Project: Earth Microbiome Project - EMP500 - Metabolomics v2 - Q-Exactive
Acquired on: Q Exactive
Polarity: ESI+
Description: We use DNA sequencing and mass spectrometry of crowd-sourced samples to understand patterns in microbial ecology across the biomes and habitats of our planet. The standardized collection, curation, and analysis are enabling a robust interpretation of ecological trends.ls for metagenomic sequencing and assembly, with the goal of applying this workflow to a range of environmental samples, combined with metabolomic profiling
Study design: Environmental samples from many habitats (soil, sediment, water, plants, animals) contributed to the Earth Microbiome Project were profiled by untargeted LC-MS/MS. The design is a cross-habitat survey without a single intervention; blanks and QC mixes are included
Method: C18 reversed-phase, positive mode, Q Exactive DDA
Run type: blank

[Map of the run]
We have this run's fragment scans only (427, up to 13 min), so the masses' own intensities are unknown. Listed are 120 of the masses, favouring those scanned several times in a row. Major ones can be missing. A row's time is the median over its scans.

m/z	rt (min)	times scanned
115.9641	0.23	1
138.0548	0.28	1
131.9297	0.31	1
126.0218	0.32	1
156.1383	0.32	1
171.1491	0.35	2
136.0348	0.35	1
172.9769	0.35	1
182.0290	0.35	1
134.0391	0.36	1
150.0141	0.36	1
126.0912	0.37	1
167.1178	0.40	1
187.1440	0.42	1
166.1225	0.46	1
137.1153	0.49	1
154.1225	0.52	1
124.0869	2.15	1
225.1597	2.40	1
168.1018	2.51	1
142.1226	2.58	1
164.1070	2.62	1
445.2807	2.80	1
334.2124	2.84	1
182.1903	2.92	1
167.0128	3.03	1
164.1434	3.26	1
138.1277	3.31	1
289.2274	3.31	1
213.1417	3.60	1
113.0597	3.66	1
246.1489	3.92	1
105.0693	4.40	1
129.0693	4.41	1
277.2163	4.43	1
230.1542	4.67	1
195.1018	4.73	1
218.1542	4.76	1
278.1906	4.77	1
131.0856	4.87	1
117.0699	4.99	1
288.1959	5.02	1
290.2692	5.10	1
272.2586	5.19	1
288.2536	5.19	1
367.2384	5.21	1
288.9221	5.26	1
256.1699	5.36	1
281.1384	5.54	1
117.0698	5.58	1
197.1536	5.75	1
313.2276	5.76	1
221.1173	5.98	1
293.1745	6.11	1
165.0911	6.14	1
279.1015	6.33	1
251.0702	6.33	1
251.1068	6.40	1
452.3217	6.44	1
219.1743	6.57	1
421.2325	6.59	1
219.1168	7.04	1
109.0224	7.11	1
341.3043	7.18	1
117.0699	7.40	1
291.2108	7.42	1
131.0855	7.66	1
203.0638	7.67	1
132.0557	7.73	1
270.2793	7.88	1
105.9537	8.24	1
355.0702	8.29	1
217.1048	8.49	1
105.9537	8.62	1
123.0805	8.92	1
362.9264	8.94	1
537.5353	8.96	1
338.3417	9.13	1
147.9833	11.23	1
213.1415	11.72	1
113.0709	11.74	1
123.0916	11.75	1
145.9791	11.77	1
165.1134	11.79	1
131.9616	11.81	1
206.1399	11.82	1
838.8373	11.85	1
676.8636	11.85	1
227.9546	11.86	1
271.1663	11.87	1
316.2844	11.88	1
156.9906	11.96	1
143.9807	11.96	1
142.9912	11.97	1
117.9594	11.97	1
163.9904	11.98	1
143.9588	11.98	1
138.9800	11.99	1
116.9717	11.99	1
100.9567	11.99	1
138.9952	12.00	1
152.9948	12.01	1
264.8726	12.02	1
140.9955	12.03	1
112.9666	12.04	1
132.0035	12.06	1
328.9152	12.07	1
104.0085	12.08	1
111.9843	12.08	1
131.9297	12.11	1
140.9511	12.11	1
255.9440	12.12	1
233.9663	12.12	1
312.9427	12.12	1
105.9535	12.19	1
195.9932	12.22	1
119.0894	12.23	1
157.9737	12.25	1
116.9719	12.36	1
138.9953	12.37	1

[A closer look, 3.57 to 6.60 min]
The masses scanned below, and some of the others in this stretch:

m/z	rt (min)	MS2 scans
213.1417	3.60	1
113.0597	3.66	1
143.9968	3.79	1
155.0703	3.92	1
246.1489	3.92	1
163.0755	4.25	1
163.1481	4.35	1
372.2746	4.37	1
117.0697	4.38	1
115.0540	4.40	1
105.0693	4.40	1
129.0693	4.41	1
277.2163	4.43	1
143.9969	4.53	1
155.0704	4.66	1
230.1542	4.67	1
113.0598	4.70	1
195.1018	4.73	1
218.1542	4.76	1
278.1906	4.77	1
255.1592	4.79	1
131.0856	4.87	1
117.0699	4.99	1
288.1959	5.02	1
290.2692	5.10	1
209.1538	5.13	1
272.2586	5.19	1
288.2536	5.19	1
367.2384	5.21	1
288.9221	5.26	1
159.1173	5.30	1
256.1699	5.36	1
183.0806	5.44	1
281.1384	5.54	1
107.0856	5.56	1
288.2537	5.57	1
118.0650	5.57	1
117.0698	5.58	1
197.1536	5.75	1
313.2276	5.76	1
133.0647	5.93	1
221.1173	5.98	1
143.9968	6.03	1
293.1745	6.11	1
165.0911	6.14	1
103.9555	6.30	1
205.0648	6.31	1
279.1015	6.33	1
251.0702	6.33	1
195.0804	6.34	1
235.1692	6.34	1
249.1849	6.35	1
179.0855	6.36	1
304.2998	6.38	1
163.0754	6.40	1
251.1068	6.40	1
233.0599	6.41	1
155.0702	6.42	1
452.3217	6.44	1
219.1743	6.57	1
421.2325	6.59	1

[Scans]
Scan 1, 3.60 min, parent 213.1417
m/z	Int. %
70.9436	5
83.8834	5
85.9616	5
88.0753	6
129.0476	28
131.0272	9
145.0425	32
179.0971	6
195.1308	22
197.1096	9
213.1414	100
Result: Losses from the precursor: H2O to 195.1308.

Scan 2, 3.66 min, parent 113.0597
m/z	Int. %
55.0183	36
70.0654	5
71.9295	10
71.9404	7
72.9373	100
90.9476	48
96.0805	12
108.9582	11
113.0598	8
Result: Composition C6H9O2+; not identified further. This scan alone may not settle the call. Some main peaks are unassigned, so the spectrum may be mixed.

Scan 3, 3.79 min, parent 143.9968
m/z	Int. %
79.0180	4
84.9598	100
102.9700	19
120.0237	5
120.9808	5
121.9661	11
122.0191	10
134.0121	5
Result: Likely inorganic or metal-containing ion.

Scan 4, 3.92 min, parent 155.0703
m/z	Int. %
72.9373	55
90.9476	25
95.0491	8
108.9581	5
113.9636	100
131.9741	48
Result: Composition C8H11O3+; not identified further. Some main peaks are unassigned, so the spectrum may be mixed.

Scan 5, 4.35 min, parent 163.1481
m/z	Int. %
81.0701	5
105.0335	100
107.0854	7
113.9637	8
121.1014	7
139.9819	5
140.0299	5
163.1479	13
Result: Composition C12H19+; not identified further. Possibly formed in the source. Some main peaks are unassigned, so the spectrum may be mixed.

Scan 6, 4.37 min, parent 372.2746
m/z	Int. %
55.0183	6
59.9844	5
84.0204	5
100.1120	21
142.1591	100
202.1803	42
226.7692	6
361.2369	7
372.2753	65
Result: Best ion formula, uncertain: C20H38NO5+.
Fragment ions: 55.0183 C3H3O+; 100.1120 C6H14N+; 142.1591 C9H20N+; 202.1803 C11H24NO2+; 372.2753 C20H38NO5+ (precursor)

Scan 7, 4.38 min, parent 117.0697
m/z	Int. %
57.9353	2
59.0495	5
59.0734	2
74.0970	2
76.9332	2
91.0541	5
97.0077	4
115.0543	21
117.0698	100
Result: Composition C9H9+; not identified further. This scan alone may not settle the call.

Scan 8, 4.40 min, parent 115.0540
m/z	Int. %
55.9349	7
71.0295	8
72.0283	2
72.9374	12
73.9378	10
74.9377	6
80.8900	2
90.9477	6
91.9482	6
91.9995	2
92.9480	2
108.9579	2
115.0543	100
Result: Likely inorganic or metal-containing ion. This scan alone may not settle the call.

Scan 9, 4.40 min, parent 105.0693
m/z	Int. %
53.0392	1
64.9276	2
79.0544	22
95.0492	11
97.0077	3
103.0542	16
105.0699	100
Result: Composition C8H9+; not identified further.

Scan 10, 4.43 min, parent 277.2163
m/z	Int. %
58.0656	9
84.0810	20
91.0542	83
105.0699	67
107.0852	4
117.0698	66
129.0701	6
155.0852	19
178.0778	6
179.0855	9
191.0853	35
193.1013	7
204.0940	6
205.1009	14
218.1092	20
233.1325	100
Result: Fragments with one fitting formula: 117.0698 C9H9+, 105.0699 C8H9+, 91.0542 C7H7+, 84.0810 C5H10N+, 58.0656 C3H8N+.

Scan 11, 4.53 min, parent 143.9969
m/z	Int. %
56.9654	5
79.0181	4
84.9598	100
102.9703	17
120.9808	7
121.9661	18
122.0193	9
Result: Likely inorganic or metal-containing ion.

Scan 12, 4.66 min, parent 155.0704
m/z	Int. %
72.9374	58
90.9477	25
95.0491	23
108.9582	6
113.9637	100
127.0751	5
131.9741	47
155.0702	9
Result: Composition C8H11O3+; not identified further. Some main peaks are unassigned, so the spectrum may be mixed.

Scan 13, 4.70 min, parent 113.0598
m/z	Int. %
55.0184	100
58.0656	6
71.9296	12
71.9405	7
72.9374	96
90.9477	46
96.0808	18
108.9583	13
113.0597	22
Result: Composition C6H9O2+; not identified further. This scan alone may not settle the call. Some main peaks are unassigned, so the spectrum may be mixed.

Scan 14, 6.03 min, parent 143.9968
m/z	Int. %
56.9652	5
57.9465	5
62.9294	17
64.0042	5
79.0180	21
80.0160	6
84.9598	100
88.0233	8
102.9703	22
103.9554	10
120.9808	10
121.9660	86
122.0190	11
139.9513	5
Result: Likely inorganic or metal-containing ion.

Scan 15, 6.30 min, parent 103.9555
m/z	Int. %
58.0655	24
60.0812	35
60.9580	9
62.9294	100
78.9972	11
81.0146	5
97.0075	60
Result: Unknown.

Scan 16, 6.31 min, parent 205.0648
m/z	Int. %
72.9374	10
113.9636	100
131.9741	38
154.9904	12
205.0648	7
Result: Best ion formula, uncertain: C15H9O+. Another ion of the same compound would help confirm this. Some main peaks are unassigned, so the spectrum may be mixed.

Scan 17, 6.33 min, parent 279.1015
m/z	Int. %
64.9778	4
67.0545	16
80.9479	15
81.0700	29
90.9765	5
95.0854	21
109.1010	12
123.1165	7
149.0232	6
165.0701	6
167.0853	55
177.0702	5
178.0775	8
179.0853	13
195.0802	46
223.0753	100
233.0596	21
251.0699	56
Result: Likely formula C18H14O3 ([M+H]+, ion C18H15O3+).
Fragment ions: 67.0545 C5H7+; 81.0700 C6H9+; 149.0232 C8H5O3+; 165.0701 C13H9+; 167.0853 C13H11+; 177.0702 C14H9+; 179.0853 C14H11+; 195.0802 C14H11O+ loss of C4H4O2; 223.0753 C15H11O2+ loss of C3H4O; 233.0596 C16H9O2+ loss of C2H6O; 251.0699 C16H11O3+ loss of C2H4
Chance of each structure for C18H14O3 [M+H]+: 0.35 2-ethoxy-3-phenylnaphthalene-1,4-dione, CCOC1=C(c2ccccc2)C(=O)c2ccccc2C1=O; 0.05 2-ethoxy-6-phenylnaphthalene-1,4-dione, CCOC1=CC(=O)c2cc(-c3ccccc3)ccc2C1=O; 0.60 something else

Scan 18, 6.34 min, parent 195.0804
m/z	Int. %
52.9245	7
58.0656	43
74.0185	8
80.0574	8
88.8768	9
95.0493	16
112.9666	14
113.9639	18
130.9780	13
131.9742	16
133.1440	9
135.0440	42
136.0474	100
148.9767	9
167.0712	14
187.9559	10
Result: Fragments with one fitting formula: 58.0656 C3H8N+.

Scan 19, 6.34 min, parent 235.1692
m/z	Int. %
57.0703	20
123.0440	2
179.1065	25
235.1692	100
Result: Likely 3,5-Ditert-butyl-4-hydroxybenzaldehyde, CC(C)(C)c1cc(C=O)cc(C(C)(C)C)c1O (C15H22O2, [M+H]+).
Fragment ions: 57.0703 C4H9+ from *C(C)(C)C; 123.0440 C7H7O2+; 179.1065 C11H15O2+ from *c1cc(C=O)cc(C(C)(C)C)c1O; 235.1692 C15H23O2+ (precursor)
Chance of each structure for C15H22O2 [M+H]+: 0.88 3,5-Ditert-butyl-4-hydroxybenzaldehyde, CC(C)(C)c1cc(C=O)cc(C(C)(C)C)c1O; 0.06 3,5-Di-tert-butylsalicylaldehyde, CC(C)(C)c1cc(C=O)c(O)c(C(C)(C)C)c1; 0.06 something else

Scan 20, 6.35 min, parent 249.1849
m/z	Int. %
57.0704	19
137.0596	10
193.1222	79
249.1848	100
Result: Likely 3',5'-Bis(tert-butyl)-4'-hydroxyacetophenone, CC(=O)c1cc(C(C)(C)C)c(O)c(C(C)(C)C)c1 (C16H24O2, [M+H]+).
Fragment ions: 57.0704 C4H9+ from *C(C)(C)C; 137.0596 C8H9O2+; 193.1222 C12H17O2+ from *c1cc(C(C)=O)cc(C(C)(C)C)c1O; 249.1848 C16H25O2+ (precursor)
Chance of each structure for C16H24O2 [M+H]+: 0.76 3',5'-Bis(tert-butyl)-4'-hydroxyacetophenone, CC(=O)c1cc(C(C)(C)C)c(O)c(C(C)(C)C)c1; 0.03 1-(3,5-ditert-butyl-2-hydroxyphenyl)ethanone, CC(=O)c1cc(C(C)(C)C)cc(C(C)(C)C)c1O; 0.03 7-tert-butyl-2,2,8-trimethyl-3,4-dihydrochromen-6-ol, Cc1c2c(cc(O)c1C(C)(C)C)CCC(C)(C)O2; 0.18 something else

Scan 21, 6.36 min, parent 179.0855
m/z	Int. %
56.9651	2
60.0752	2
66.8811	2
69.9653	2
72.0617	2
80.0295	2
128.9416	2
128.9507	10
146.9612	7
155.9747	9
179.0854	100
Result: Composition C14H11+; not identified further. Possibly formed in the source.

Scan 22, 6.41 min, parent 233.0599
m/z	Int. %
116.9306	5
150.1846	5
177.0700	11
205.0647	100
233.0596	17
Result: Best ion formula, uncertain: C16H9O2+.
Fragment ions: 177.0700 C14H9+ loss of C2O2; 205.0647 C15H9O+ loss of CO; 233.0596 C16H9O2+ (precursor)
Chance of each structure for C16H8O2 [M+H]+: 0.26 Pyrene-1,6-dione, O=C1C=Cc2ccc3c4c(ccc1c24)C=CC3=O; 0.09 acephenanthrylene-4,5-dione, O=C1C(=O)c2cc3ccccc3c3cccc1c23; 0.06 aceanthrylene-1,2-dione, O=C1C(=O)c2c3ccccc3cc3cccc1c23; 0.59 something else

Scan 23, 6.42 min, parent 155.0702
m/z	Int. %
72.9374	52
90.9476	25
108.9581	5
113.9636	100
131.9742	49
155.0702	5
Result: Composition C8H11O3+; not identified further. Some main peaks are unassigned, so the spectrum may be mixed.

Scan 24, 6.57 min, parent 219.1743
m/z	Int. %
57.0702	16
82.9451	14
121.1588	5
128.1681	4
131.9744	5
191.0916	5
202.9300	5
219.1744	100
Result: Best ion formula, uncertain: C15H23O+.

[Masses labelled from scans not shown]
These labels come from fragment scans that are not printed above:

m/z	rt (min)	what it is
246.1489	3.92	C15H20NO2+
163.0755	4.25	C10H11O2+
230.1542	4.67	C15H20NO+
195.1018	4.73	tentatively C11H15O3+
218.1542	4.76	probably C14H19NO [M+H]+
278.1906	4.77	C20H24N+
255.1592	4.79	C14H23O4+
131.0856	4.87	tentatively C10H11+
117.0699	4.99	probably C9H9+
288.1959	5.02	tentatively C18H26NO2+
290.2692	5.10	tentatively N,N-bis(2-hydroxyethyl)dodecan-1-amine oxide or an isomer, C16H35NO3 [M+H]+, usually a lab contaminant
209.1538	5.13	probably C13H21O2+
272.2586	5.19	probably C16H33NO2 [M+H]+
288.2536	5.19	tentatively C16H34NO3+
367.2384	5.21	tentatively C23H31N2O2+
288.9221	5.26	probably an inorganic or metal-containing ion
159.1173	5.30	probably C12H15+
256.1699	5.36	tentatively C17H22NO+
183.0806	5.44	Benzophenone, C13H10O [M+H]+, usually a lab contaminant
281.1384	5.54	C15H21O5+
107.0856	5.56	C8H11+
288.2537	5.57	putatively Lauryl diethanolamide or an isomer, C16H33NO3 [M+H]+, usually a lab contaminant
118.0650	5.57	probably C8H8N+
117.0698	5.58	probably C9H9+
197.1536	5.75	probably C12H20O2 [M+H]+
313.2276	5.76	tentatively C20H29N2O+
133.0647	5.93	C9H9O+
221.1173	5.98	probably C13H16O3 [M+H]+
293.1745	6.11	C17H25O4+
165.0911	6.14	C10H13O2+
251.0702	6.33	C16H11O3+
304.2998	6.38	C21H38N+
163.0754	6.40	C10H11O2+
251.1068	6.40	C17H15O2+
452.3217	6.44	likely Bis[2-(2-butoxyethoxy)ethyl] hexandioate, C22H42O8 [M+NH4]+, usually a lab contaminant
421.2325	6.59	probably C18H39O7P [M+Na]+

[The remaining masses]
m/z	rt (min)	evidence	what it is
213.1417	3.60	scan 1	not assigned
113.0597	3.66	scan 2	probably C6H9O2+ (the spectrum may be mixed)
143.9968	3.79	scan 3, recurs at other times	probably an inorganic or metal-containing ion (perhaps background, or a peak's tail)
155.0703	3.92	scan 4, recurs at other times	probably C8H11O3+ (the spectrum may be mixed) (perhaps background, or a peak's tail)
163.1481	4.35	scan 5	probably C12H19+ (the spectrum may be mixed)
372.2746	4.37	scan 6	tentatively C20H38NO5+
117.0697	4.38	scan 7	probably C9H9+
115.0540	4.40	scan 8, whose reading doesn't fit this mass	not assigned
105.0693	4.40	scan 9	probably C8H9+
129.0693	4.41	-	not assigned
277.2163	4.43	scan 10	not assigned
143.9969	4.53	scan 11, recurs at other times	probably an inorganic or metal-containing ion (perhaps background, or a peak's tail)
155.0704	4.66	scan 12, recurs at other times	probably C8H11O3+ (the spectrum may be mixed) (perhaps background, or a peak's tail)
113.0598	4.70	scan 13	probably C6H9O2+ (the spectrum may be mixed)
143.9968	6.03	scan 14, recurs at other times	probably an inorganic or metal-containing ion (perhaps background, or a peak's tail)
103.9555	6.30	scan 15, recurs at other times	not assigned (perhaps background, or a peak's tail)
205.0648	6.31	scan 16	tentatively C15H9O+ (the spectrum may be mixed)
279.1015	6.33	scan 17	probably C18H14O3 [M+H]+
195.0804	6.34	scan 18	not assigned
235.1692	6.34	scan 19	likely 3,5-Ditert-butyl-4-hydroxybenzaldehyde, C15H22O2 [M+H]+, usually a lab contaminant
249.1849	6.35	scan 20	likely 3',5'-Bis(tert-butyl)-4'-hydroxyacetophenone, C16H24O2 [M+H]+, usually a lab contaminant
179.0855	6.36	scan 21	probably C14H11+
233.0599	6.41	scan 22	tentatively C16H9O2+
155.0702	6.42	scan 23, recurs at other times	probably C8H11O3+ (the spectrum may be mixed) (perhaps background, or a peak's tail)
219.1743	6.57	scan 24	tentatively C15H23O+